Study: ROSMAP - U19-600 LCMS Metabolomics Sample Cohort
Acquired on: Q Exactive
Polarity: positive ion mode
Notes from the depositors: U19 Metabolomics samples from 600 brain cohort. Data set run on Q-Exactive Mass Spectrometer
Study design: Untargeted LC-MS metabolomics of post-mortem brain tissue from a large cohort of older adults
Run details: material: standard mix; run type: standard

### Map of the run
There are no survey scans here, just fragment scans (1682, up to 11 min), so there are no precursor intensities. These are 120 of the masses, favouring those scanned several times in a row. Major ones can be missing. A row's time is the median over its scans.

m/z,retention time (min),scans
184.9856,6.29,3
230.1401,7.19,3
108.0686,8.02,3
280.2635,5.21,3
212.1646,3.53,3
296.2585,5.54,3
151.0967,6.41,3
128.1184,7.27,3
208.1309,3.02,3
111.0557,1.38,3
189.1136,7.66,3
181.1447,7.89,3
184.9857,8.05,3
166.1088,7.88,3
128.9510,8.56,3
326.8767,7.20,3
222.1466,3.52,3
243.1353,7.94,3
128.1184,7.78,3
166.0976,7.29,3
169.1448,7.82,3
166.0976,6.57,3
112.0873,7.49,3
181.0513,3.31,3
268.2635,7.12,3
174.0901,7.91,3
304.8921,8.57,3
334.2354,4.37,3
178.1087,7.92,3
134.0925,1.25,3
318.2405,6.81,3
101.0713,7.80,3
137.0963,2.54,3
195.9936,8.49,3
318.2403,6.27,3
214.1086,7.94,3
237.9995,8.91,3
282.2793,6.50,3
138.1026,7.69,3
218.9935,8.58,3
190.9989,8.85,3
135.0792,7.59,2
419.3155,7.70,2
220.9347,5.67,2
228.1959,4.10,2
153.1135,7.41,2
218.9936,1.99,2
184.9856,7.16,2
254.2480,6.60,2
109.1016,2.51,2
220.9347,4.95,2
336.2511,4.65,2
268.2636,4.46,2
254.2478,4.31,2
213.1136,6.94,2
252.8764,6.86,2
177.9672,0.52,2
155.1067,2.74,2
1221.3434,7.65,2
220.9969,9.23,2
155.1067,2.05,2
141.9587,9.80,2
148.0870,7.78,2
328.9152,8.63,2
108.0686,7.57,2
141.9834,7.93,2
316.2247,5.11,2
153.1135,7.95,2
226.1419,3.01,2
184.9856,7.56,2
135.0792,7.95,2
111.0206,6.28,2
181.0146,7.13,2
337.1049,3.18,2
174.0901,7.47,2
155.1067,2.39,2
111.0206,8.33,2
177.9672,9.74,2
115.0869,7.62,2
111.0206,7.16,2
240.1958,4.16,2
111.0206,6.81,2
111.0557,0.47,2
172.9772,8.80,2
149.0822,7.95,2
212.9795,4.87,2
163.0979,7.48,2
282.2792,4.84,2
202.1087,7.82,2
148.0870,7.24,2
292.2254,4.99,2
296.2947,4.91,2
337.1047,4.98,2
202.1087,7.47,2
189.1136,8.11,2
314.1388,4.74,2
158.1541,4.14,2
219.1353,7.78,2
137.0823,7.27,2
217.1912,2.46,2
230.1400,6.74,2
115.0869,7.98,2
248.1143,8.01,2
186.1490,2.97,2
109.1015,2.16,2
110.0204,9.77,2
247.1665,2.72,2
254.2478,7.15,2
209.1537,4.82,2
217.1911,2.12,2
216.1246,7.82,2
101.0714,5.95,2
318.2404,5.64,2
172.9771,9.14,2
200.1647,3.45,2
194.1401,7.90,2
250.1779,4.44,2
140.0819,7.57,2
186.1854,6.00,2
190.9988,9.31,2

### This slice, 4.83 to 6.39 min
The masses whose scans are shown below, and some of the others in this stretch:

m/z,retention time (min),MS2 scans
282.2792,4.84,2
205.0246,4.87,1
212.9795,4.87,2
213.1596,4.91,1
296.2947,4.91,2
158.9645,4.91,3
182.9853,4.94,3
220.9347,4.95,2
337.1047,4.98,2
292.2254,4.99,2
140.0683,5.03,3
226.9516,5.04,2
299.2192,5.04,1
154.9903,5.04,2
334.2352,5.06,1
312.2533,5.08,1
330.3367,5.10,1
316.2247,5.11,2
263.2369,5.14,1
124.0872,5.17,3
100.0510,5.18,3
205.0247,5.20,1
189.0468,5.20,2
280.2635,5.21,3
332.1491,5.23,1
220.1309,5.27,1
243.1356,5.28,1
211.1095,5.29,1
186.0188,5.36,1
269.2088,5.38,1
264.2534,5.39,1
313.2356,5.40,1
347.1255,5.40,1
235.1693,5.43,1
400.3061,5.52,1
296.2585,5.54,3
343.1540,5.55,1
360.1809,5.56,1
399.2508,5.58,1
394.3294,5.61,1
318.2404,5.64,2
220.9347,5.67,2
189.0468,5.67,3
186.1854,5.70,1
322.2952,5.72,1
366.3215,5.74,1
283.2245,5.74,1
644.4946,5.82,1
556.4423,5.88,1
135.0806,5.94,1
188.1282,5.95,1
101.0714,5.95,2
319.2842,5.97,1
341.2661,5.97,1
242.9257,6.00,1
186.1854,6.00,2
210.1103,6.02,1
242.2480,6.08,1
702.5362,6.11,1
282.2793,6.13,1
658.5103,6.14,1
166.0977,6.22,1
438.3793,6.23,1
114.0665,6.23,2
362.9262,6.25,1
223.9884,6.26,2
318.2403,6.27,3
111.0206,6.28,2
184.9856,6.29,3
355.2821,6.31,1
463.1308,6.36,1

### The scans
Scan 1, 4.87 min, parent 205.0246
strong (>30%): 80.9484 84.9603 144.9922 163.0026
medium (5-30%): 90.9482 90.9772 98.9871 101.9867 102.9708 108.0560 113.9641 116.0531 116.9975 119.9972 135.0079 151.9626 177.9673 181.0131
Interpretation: Reads as inorganic or metal-containing ion.

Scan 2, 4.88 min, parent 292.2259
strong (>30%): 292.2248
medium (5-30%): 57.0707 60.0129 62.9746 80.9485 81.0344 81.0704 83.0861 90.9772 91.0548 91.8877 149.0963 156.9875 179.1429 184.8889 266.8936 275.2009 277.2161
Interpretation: Ion formula probably C16H31NNaO2+. Another ion of the same compound would help confirm this.

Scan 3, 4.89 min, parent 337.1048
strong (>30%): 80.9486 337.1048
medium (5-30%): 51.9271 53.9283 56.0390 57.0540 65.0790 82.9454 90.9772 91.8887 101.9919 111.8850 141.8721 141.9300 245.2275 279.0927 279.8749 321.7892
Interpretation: Ion formula probably C18H18NaO5+. This scan alone may not settle the call.

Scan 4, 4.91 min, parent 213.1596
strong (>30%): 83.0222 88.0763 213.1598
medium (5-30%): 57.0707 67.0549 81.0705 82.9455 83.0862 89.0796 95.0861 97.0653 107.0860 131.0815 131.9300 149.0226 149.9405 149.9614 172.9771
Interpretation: Likely formula C11H20N2O2 ([M+H]+, ion C11H21N2O2+).
Peaks: 57.0707 = C4H9+ (loss of C7H12N2O2); 67.0549 = C5H7+ (loss of C6H14N2O2); 81.0705 = C6H9+ (loss of C5H12N2O2); 83.0862 = C6H11+ (loss of C5H10N2O2); 88.0763 = C4H10NO+ (loss of C7H11NO); 95.0861 = C7H11+ (loss of C4H10N2O2); 97.0653 = C6H9O+ (loss of C5H12N2O); 107.0860 = C8H11+ (loss of C3H10N2O2); 131.0815 = C5H11N2O2+ (loss of C6H10); 213.1598 = precursor
Chance of each structure for C11H20N2O2 [M+H]+: N-cyclohexylmorpholine-4-carboxamide, O=C(NC1CCCCC1)N1CCOCC1: 0.52; none of these: 0.48

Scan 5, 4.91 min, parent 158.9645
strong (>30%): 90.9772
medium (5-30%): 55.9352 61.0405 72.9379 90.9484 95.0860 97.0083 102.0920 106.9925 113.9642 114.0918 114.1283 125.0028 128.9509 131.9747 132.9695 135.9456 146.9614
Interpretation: Reads as salt cluster ion. This scan alone may not settle the call.

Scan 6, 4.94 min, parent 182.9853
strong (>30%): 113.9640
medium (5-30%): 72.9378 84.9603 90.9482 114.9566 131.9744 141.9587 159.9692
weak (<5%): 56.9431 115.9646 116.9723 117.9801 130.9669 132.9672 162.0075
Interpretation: Reads as inorganic or metal-containing ion.

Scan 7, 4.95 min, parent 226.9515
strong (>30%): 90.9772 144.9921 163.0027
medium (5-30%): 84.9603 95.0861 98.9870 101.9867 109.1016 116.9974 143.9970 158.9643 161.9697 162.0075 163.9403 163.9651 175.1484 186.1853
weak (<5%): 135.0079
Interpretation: Reads as salt cluster ion. This scan alone may not settle the call.

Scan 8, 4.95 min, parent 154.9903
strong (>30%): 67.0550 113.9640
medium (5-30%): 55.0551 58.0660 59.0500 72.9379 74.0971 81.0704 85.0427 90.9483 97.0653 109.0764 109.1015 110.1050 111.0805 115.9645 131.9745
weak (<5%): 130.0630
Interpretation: Probably not a sample metabolite as such: iron adduct ion, FeC4H7N2O+.

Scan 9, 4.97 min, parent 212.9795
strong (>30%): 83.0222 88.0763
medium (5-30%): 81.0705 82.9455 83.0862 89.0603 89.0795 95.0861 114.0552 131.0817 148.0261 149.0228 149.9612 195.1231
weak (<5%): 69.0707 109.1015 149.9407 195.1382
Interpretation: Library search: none. No formula scored well.

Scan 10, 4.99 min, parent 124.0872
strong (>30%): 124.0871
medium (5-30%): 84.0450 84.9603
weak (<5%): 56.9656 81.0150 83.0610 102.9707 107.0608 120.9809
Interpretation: Ion formula probably C6H10N3+. This scan alone may not settle the call.

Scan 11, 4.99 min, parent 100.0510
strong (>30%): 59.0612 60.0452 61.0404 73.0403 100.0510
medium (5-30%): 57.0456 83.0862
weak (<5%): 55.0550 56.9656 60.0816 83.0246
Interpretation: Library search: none. No formula scored well. Losses from the precursor: HCN to 73.0403, HNCO to 57.0456. Low-mass fragments fit 73.0403 C2H5N2O+.

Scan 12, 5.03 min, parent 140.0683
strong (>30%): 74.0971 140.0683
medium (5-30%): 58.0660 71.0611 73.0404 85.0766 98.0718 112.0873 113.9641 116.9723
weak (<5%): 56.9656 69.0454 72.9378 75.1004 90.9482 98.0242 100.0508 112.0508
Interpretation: Ion formula probably C5H11NNaO2+. The call may need more than this one scan. Some main peaks are unassigned, so the spectrum may be mixed.

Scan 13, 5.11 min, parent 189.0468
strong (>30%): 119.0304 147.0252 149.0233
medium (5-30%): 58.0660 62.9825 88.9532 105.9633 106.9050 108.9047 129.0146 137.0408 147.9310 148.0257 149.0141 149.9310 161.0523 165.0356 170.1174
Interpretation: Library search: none. No formula scored well. Losses from the precursor: CO to 161.0523.

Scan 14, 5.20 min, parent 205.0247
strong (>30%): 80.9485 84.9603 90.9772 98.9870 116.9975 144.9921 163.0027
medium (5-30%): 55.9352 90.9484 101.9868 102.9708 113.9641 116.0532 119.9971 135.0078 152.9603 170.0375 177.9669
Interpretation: Reads as inorganic or metal-containing ion.

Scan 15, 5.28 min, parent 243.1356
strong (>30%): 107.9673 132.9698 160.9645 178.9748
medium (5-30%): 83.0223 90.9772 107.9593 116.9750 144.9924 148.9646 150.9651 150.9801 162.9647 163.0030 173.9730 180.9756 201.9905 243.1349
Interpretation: The ion is C14H20NaO2+. Another ion of the same compound would help confirm this. Some main peaks are unassigned, so the spectrum may be mixed.

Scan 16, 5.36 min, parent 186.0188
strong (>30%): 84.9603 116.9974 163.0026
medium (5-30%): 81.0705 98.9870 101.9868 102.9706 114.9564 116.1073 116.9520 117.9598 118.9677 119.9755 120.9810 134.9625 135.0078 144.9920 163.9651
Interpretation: Reads as inorganic or metal-containing ion. This scan alone may not settle the call.

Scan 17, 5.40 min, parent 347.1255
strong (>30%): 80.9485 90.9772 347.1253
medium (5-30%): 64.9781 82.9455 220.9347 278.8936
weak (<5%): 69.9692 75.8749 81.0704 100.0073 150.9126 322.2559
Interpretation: The ion is C20H20NaO4+. Another ion of the same compound would help confirm this.

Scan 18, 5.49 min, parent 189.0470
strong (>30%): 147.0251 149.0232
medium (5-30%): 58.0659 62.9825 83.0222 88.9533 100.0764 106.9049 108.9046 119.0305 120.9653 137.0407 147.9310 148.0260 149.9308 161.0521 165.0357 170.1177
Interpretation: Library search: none. No formula scored well. Losses from the precursor: CO to 161.0521.

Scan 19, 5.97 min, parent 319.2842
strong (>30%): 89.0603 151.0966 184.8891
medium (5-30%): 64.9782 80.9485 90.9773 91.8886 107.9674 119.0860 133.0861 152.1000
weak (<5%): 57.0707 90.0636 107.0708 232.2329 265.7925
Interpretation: Likely Triethylene Glycol Monododecyl Ether, CCCCCCCCCCCCOCCOCCOCCO or a close isomer (C18H38O4, [M+H]+). Likely class: Organooxygen compounds.
Peaks: 57.0707 = C4H9+; 107.0708 = C4H11O3+; 119.0860 = C9H11+; 151.0966 = C6H15O4+ (loss of C12H24)

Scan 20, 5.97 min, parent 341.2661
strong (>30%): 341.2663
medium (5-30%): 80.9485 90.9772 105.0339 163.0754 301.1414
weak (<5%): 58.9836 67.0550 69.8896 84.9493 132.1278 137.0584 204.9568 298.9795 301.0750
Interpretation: Elutes with scan 19, and together they fit one molecule, C18H38O4, as [M+H]+ there and [M+Na]+ here. That would make the ion C18H38NaO4+.

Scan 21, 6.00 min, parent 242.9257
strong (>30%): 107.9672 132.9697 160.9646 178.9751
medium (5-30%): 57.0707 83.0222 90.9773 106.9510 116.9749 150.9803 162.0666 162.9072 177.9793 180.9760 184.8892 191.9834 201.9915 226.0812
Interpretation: Reads as inorganic or metal-containing ion. This scan alone may not settle the call.

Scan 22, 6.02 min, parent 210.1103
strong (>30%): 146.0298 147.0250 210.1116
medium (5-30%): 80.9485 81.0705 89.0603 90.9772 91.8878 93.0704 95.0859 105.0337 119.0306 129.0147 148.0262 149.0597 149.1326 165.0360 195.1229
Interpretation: The ion is C9H17NNaO3+. Another ion of the same compound would help confirm this. Some main peaks are unassigned, so the spectrum may be mixed.

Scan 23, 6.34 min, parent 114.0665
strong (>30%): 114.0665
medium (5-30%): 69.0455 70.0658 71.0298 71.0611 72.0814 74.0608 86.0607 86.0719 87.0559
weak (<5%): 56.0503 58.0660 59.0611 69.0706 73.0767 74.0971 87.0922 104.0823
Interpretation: Ion formula probably C4H8N3O+.
Peaks: 56.0503 = C3H6N+ (loss of CH2N2O); 58.0660 = C3H8N+ (loss of CN2O); 59.0611 = C2H7N2+ (loss of C2HNO); 69.0455 = C3H5N2+ (loss of CH3NO); 71.0611 = C3H7N2+ (loss of HNCO); 74.0608 = C3H8NO+ (loss of CN2); 86.0719 = C3H8N3+ (loss of CO); 87.0559 = C3H7N2O+ (loss of HCN); 114.0665 = precursor

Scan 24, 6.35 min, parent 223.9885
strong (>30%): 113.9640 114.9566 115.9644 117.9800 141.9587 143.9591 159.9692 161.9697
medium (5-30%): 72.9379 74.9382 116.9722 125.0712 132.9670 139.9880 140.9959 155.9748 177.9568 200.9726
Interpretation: Reads as inorganic or metal-containing ion.

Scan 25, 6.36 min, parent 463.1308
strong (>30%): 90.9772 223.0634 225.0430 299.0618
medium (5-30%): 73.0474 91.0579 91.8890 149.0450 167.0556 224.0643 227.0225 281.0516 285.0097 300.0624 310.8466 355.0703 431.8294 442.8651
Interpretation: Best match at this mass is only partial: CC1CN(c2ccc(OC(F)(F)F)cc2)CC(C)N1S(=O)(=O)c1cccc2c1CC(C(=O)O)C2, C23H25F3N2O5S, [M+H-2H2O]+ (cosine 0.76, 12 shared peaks). No formula scored well. Low-mass fragments fit 149.0450 C5H9O5+.

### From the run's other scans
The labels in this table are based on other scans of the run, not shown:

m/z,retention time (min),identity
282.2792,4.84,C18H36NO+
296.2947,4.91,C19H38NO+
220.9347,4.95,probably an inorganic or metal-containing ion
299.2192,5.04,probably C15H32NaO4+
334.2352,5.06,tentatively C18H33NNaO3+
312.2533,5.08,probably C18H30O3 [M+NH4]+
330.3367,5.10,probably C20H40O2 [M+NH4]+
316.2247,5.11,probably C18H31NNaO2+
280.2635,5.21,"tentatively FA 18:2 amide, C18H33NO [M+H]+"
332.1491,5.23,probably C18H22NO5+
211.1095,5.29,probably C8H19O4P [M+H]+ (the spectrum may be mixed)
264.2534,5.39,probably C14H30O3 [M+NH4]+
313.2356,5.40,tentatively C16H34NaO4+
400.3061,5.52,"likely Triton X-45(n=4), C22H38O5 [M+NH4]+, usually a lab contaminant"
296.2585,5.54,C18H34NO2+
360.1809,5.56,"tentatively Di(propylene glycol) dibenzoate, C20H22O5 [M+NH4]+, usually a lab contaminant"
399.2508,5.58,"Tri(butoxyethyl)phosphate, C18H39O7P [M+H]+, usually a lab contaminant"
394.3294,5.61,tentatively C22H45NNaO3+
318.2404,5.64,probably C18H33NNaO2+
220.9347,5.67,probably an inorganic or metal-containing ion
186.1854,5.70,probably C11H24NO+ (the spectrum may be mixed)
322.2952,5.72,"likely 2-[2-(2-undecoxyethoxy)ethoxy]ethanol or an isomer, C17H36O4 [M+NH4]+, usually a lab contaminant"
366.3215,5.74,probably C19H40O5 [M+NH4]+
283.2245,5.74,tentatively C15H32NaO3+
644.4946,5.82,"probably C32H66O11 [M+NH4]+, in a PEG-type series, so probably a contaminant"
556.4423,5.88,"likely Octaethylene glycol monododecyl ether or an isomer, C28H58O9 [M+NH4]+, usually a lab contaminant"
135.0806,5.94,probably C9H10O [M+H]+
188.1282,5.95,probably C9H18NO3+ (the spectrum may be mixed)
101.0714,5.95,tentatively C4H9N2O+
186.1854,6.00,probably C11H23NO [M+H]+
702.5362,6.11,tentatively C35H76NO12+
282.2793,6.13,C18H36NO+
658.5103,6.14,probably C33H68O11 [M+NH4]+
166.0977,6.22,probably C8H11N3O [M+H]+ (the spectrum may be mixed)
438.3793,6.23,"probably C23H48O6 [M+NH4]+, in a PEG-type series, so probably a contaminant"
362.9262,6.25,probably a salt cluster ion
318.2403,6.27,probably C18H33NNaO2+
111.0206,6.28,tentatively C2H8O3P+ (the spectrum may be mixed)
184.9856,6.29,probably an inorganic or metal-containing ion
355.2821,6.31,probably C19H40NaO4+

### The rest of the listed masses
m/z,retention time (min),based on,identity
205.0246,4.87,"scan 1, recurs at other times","probably an inorganic or metal-containing ion (perhaps background, or a peak's tail)"
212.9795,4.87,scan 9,unlabelled
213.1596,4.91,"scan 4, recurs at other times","probably C11H20N2O2 [M+H]+ (perhaps background, or a peak's tail)"
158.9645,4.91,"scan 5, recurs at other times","probably a salt cluster ion (perhaps background, or a peak's tail)"
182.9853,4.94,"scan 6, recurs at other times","probably an inorganic or metal-containing ion (perhaps background, or a peak's tail)"
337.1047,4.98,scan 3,tentatively C18H18NaO5+
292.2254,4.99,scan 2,tentatively C16H31NNaO2+
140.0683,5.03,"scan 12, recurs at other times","tentatively C5H11NNaO2+ (the spectrum may be mixed) (perhaps background, or a peak's tail)"
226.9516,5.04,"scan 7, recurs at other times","probably a salt cluster ion (perhaps background, or a peak's tail)"
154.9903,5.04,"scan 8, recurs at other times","probably an iron adduct ion (perhaps background, or a peak's tail)"
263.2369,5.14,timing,probably [M+H-NH3]+ of the molecule that gives 280.2635 (tentatively FA 18:2 amide)
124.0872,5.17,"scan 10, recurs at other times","tentatively C6H10N3+ (perhaps background, or a peak's tail)"
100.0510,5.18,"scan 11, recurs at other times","unlabelled (perhaps background, or a peak's tail)"
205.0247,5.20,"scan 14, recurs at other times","probably an inorganic or metal-containing ion (perhaps background, or a peak's tail)"
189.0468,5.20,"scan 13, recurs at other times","unlabelled (perhaps background, or a peak's tail)"
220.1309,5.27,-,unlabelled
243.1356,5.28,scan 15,probably C14H20NaO2+ (the spectrum may be mixed)
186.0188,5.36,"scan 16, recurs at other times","probably an inorganic or metal-containing ion (perhaps background, or a peak's tail)"
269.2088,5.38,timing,probably [M+Na]+ of the molecule that gives 264.2534 (C14H30O3)
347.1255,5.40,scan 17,probably C20H20NaO4+
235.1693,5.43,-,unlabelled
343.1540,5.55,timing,"probably [M+H]+ of the molecule that gives 360.1809 (tentatively Di(propylene glycol) dibenzoate), usually a lab contaminant"
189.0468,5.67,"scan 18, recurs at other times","unlabelled (perhaps background, or a peak's tail)"
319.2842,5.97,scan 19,"likely Triethylene Glycol Monododecyl Ether or an isomer, C18H38O4 [M+H]+, usually a lab contaminant"
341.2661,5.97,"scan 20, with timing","probably [M+Na]+ of the molecule that gives 319.2842 (likely Triethylene Glycol Monododecyl Ether or an isomer), usually a lab contaminant"
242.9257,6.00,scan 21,probably an inorganic or metal-containing ion
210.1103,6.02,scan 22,probably C9H17NNaO3+ (the spectrum may be mixed)
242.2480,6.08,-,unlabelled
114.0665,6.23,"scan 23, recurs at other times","tentatively C4H8N3O+ (perhaps background, or a peak's tail)"
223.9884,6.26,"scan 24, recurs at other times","probably an inorganic or metal-containing ion (perhaps background, or a peak's tail)"
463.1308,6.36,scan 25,unlabelled

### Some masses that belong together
- At 5.21 min, 2 masses probably come from one molecule, tentatively FA 18:2 amide (C18H33NO): 280.2635 [M+H]+ and 263.2369 [M+H-NH3]+.
- At 5.39 min, 2 masses probably come from one molecule, C14H30O3: 264.2534 [M+NH4]+ and 269.2088 [M+Na]+.
- At 5.56 min, 2 masses probably come from one molecule, tentatively Di(propylene glycol) dibenzoate (C20H22O5), usually a lab contaminant: 360.1809 [M+NH4]+ and 343.1540 [M+H]+.
- At 5.97 min, 2 masses probably come from one molecule, likely Triethylene Glycol Monododecyl Ether or an isomer (C18H38O4), usually a lab contaminant: 319.2842 [M+H]+ and 341.2661 [M+Na]+.